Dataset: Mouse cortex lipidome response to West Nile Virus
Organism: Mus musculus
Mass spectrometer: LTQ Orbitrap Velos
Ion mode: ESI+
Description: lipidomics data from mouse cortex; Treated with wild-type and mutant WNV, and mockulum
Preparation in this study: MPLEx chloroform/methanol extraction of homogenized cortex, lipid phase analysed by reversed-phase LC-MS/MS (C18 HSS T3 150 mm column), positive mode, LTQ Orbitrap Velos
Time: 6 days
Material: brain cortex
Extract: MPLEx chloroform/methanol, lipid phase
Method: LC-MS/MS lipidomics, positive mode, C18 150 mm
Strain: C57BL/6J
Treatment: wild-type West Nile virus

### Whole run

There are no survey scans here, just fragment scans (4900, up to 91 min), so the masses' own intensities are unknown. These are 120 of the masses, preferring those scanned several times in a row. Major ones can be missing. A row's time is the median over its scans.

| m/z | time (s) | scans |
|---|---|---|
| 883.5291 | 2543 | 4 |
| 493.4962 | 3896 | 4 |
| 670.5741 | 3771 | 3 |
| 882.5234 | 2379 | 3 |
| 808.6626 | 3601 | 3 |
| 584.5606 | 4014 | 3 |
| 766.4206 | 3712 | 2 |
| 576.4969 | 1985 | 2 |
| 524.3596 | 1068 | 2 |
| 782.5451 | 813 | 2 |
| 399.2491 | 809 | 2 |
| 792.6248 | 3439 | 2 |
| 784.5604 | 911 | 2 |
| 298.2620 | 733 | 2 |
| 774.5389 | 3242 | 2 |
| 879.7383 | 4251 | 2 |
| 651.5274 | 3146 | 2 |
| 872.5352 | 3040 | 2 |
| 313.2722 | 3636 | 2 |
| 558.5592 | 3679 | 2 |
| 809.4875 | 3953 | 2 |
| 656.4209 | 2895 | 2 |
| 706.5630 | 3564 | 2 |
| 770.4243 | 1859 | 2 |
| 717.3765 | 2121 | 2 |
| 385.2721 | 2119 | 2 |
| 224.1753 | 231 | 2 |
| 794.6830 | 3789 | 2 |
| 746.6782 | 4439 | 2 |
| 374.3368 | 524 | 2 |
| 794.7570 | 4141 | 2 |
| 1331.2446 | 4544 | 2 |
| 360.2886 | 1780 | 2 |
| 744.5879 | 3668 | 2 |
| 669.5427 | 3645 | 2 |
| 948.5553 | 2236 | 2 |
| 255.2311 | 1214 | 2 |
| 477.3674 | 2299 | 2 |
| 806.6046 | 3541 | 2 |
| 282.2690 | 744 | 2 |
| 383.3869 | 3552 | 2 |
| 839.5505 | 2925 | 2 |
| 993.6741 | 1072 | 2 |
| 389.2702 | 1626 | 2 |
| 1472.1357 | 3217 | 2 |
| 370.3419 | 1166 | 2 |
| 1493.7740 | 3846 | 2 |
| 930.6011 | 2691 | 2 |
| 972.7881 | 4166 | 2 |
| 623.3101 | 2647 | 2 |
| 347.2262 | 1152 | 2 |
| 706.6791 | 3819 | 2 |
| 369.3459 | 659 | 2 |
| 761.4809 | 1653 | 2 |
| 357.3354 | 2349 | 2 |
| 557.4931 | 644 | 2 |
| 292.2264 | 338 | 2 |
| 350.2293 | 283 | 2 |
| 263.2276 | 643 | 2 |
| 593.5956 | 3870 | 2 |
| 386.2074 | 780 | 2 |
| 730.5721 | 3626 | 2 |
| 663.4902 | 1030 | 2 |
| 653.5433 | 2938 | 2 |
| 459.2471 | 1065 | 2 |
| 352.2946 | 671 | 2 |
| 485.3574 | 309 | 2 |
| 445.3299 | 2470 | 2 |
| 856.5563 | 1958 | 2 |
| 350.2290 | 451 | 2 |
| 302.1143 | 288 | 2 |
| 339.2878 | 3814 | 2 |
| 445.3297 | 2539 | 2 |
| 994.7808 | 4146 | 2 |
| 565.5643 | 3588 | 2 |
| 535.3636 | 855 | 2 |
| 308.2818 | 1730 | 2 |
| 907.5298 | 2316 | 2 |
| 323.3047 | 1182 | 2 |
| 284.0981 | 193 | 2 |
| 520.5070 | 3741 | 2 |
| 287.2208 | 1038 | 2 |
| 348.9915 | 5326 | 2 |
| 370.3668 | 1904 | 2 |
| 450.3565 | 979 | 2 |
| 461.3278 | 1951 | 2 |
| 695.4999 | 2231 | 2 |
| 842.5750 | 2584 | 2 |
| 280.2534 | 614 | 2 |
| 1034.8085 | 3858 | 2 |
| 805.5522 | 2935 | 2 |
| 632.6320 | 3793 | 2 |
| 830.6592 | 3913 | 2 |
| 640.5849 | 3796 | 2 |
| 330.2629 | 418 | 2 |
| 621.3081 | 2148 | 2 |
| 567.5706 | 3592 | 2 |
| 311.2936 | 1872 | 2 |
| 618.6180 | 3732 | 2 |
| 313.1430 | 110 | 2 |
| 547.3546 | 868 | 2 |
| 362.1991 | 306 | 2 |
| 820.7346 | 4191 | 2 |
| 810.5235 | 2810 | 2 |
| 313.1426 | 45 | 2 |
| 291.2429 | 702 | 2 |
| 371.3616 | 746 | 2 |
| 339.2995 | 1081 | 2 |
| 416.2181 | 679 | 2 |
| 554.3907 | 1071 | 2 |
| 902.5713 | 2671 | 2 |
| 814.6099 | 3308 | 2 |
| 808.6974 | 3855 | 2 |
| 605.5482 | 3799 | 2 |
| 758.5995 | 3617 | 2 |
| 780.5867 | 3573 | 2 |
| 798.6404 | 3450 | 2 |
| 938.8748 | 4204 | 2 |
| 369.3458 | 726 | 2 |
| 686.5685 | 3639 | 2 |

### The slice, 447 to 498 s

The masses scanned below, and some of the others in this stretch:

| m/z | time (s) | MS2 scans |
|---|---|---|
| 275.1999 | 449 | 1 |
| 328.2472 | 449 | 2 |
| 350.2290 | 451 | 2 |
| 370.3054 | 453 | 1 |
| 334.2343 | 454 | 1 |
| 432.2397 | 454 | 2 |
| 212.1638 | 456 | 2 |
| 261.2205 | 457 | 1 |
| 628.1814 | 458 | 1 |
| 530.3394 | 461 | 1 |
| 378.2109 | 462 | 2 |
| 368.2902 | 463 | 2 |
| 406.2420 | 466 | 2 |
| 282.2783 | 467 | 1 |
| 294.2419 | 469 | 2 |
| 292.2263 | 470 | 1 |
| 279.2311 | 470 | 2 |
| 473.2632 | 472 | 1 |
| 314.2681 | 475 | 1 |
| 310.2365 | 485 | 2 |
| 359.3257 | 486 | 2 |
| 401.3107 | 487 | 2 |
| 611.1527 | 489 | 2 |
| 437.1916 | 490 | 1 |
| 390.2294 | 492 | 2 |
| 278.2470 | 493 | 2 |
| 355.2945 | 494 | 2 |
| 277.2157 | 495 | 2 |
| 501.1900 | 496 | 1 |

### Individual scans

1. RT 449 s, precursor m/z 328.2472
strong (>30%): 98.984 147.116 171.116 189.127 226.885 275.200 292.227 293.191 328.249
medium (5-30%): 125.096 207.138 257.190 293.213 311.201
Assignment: Ion formula C18H34NO4+; adduct and structure open. A better scan would help confirm this.
Annotated peaks:
  125.096 C8H13O+
  147.116 C11H15+
  171.116 C13H15+
  257.190 C18H25O+
  275.200 C18H27O2+ (loss of 2 H2O + NH3)
  292.227 C18H30NO2+ (loss of 2 H2O)
  328.249 C18H34NO4+ (precursor)

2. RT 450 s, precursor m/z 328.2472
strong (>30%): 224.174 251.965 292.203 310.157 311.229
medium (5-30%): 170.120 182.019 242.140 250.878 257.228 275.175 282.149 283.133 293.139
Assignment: Ion formula C18H34NO4+; adduct and structure open. A better scan would help confirm this. Some main peaks are unassigned, so the spectrum may be mixed.

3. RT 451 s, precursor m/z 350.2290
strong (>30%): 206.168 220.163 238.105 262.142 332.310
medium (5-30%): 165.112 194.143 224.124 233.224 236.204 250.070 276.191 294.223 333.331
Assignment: Ion formula C18H33NNaO4+; adduct and structure open. A better scan would help confirm this.

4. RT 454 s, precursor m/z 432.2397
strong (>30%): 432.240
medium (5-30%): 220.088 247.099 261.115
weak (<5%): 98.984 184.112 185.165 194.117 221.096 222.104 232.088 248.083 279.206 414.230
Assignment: Mass differences fit H2O to 414.230. Formula candidates: C24H35ClN3O2+, score 0.74. The first would be C24H34ClN3O2 as [M+H]+. Under C24H35ClN3O2+: fragments: 414.230 C24H33ClN3O+, 279.206 C16H27N2O2+, 261.115 C15H18ClN2+, 248.083 C14H15ClNO+, 247.099 C14H16ClN2+, 232.088 C14H15ClN+, 222.104 C13H17ClN+, 221.096 C16H13O+, 220.088 C13H15ClN+, 194.117 C11H16NO2+, 185.165 C10H21N2O+, 184.112 C13H14N+. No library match.

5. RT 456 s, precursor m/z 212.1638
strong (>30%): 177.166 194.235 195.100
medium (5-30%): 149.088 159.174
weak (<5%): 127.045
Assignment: Tentative composition C12H22NO2+. Some main peaks are unassigned, so the spectrum may be mixed.

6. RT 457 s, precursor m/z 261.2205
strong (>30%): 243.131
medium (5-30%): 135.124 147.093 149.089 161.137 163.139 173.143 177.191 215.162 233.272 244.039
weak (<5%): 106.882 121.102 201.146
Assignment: Ion formula C18H29O+; adduct and structure open. A better scan would help confirm this. Some main peaks are unassigned, so the spectrum may be mixed.

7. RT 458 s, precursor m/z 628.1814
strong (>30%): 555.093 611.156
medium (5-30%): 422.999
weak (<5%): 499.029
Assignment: Mass differences fit NH3 to 611.156. Formula candidates: C22H34N3O18+, score 0.72; C34H30NO11+, score 0.14. Under C22H34N3O18+: assigned product ions: 611.156 C22H31N2O18+, 555.093 C18H23N2O18+, 422.999 C8H11N2O18+. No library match.

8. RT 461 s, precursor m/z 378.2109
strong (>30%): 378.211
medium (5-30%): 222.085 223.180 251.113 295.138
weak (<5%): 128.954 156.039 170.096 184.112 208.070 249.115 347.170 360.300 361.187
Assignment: Mass differences fit CH5N to 347.170. Small ions: 170.096 C12H12N+. Formula: undetermined. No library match.

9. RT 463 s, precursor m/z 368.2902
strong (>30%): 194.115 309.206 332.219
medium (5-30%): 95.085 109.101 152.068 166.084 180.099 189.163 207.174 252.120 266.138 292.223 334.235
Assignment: Small ions: 109.101 C8H13+, 95.085 C7H11+. Formula: undetermined. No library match.

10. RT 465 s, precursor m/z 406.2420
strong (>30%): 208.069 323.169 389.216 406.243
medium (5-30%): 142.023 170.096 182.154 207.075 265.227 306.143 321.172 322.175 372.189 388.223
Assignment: Mass differences fit NH3 to 389.216. Small ions: 170.096 C12H12N+. Formula: undetermined. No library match.

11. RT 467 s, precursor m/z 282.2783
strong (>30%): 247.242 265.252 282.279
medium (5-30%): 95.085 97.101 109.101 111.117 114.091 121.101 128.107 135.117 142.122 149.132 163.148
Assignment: A weak lead: FA 18:1 amide, C18H35NO, [M+H]+.
Annotated peaks:
  95.085 C7H11+
  97.101 C7H13+
  109.101 C8H13+
  111.117 C8H15+
  114.091 C6H12NO+
  121.101 C9H13+
  128.107 C7H14NO+
  135.117 C10H15+
  142.122 C8H16NO+
  149.132 C11H17+
  247.242 C18H31+ (loss of H2O + NH3)
  265.252 C18H33O+ (loss of NH3)
  282.279 C18H36NO+ (precursor)

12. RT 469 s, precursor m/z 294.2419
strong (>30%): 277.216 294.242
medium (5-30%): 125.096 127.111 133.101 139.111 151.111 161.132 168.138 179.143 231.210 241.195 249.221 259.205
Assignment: Ion formula C18H32NO2+; adduct and structure open.
Annotated peaks:
  125.096 C8H13O+
  127.111 C8H15O+
  133.101 C10H13+
  139.111 C9H15O+
  151.111 C10H15O+
  161.132 C12H17+
  168.138 C10H18NO+
  179.143 C12H19O+
  231.210 C17H27+ (loss of CH5NO2)
  241.195 C18H25+ (loss of 2 H2O + NH3)
  249.221 C17H29O+ (loss of CH3NO)
  259.205 C18H27O+ (loss of H2O + NH3)
  277.216 C18H29O2+ (loss of NH3)
  294.242 C18H32NO2+ (precursor)

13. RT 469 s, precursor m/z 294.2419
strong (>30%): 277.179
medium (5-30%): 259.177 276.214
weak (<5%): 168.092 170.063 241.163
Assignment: Tentative composition C18H32NO2+. A better scan would help confirm this. Some main peaks are unassigned, so the spectrum may be mixed.

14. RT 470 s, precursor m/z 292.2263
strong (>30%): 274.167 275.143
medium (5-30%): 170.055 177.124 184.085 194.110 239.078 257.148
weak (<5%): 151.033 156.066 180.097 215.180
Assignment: Tentative composition C18H30NO2+. Some main peaks are unassigned, so the spectrum may be mixed.

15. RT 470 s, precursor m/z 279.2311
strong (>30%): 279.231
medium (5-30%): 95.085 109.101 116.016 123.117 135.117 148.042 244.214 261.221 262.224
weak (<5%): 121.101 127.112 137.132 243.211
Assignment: Ion formula C18H31O2+; adduct and structure open.
Annotated peaks:
  95.085 C7H11+
  109.101 C8H13+
  121.101 C9H13+
  123.117 C9H15+
  127.112 C8H15O+
  135.117 C10H15+
  137.132 C10H17+
  243.211 C18H27+ (loss of 2 H2O)
  261.221 C18H29O+ (loss of H2O)
  279.231 C18H31O2+ (precursor)

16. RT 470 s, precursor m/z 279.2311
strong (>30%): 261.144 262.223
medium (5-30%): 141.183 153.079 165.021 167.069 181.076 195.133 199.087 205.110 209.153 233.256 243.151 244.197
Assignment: Ion formula C18H31O2+; adduct and structure open. A better scan would help confirm this. Some main peaks are unassigned, so the spectrum may be mixed.

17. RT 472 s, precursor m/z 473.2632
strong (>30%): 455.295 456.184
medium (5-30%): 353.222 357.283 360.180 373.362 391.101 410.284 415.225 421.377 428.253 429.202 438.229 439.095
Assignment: Mass differences fit H2O + NH3 to 438.229. Formula: undetermined. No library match.

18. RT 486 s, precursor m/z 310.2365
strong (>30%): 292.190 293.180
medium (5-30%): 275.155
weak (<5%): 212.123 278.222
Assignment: Ion formula C18H32NO3+; adduct and structure open. A better scan would help confirm this. Some main peaks are unassigned, so the spectrum may be mixed.

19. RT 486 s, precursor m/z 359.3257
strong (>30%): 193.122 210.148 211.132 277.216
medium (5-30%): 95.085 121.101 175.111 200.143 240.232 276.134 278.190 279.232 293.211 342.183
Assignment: Small ions: 121.101 C9H13+, 95.085 C7H11+. Formula: undetermined. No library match.

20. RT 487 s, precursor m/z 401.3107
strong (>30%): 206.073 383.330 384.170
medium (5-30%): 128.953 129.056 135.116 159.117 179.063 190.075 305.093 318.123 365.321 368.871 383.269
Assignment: Small ions: 159.117 C12H15+, 135.116 C10H15+. Formula: undetermined. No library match.

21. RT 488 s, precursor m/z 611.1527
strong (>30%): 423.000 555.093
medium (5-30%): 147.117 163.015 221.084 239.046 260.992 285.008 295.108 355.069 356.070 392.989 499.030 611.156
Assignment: Mass differences fit C4H8 to 555.093. Small ions: 147.117 C11H15+. Formula: undetermined. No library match.

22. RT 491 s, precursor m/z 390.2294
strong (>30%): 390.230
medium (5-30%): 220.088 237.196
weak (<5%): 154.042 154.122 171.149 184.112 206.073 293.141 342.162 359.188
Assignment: Mass differences fit CH5N to 359.188. Small ions: 154.122 C9H16NO+. Formula candidates: C22H33ClN3O+, score 0.27. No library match.

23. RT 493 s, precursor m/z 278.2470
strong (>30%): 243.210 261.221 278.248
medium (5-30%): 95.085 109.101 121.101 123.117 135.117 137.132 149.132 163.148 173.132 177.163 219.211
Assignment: Ion formula C18H32NO+; adduct and structure open.
Annotated peaks:
  95.085 C7H11+
  109.101 C8H13+
  121.101 C9H13+
  123.117 C9H15+
  135.117 C10H15+
  137.132 C10H17+
  149.132 C11H17+
  163.148 C12H19+
  177.163 C13H21+
  219.211 C16H27+ (loss of C2H5NO)
  243.210 C18H27+ (loss of H2O + NH3)
  261.221 C18H29O+ (loss of NH3)
  278.248 C18H32NO+ (precursor)

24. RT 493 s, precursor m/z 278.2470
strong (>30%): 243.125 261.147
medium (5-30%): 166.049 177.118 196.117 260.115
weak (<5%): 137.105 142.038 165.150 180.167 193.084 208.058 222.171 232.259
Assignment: Ion formula C18H32NO+; adduct and structure open. A better scan would help confirm this. Some main peaks are unassigned, so the spectrum may be mixed.

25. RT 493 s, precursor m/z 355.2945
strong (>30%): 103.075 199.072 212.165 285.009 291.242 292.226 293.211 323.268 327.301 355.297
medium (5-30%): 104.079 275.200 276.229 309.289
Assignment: Likely siloxane background ion. A better scan would help confirm this.

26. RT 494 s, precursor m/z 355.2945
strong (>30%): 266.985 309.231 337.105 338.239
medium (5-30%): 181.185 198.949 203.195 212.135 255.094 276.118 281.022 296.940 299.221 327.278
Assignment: Tentative composition C20H39N2O3+. A better scan would help confirm this. Some main peaks are unassigned, so the spectrum may be mixed.

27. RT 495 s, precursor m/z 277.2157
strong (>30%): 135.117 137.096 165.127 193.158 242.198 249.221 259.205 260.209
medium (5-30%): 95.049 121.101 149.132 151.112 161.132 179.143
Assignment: Mass differences fit H2O to 259.205, CO to 249.221. Small ions: 161.132 C12H17+, 151.112 C10H15O+, 149.132 C11H17+, 137.096 C9H13O+, 135.117 C10H15+, 121.101 C9H13+, 95.049 C6H7O+. Formula: undetermined. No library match.

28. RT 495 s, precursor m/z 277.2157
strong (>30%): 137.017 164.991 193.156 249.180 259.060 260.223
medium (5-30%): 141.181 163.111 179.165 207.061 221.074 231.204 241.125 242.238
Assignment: Tentative composition C18H29O2+. A better scan would help confirm this. Some main peaks are unassigned, so the spectrum may be mixed.

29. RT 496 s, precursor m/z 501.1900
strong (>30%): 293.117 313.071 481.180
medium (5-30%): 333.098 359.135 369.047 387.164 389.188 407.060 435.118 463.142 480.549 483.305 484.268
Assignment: Likely formula C25H31F3O5S ([M+H]+, ion C25H32F3O5S+). Some main peaks are unassigned, so the spectrum may be mixed.

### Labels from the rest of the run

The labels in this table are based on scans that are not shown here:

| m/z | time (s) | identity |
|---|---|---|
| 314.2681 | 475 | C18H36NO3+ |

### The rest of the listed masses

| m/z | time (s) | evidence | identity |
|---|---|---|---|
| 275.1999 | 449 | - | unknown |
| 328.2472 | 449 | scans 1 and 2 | probably C18H34NO4+ |
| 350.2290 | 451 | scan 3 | probably C18H33NNaO4+ |
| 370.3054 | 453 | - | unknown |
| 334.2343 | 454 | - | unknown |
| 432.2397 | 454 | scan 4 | unknown |
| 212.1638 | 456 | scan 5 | tentatively C12H22NO2+ (the spectrum may be mixed) |
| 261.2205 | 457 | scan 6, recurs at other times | probably C18H29O+ (the spectrum may be mixed) (perhaps background, or a peak's tail) |
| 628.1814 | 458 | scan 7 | unknown |
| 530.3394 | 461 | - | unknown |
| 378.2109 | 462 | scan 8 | unknown |
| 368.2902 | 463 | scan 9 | unknown |
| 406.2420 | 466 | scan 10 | unknown |
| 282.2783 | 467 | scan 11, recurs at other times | tentatively FA 18:1 amide, C18H35NO [M+H]+, usually a lab contaminant (perhaps background, or a peak's tail) |
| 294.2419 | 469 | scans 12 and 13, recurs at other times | C18H32NO2+ (perhaps background, or a peak's tail) |
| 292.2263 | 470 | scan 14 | tentatively C18H30NO2+ (the spectrum may be mixed) |
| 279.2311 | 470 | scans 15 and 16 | C18H31O2+ |
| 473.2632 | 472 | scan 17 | unknown |
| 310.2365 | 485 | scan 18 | probably C18H32NO3+ (the spectrum may be mixed) |
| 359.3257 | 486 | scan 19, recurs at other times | unknown (perhaps background, or a peak's tail) |
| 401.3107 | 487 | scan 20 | unknown |
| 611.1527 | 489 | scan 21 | unknown |
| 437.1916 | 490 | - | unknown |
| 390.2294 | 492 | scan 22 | unknown |
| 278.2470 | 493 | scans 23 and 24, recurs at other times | C18H32NO+ (perhaps background, or a peak's tail) |
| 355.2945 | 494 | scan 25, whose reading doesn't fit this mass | unknown |
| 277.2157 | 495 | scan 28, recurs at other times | tentatively C18H29O2+ (the spectrum may be mixed) (perhaps background, or a peak's tail) |
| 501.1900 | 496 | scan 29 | probably C25H31F3O5S [M+H]+ (the spectrum may be mixed) |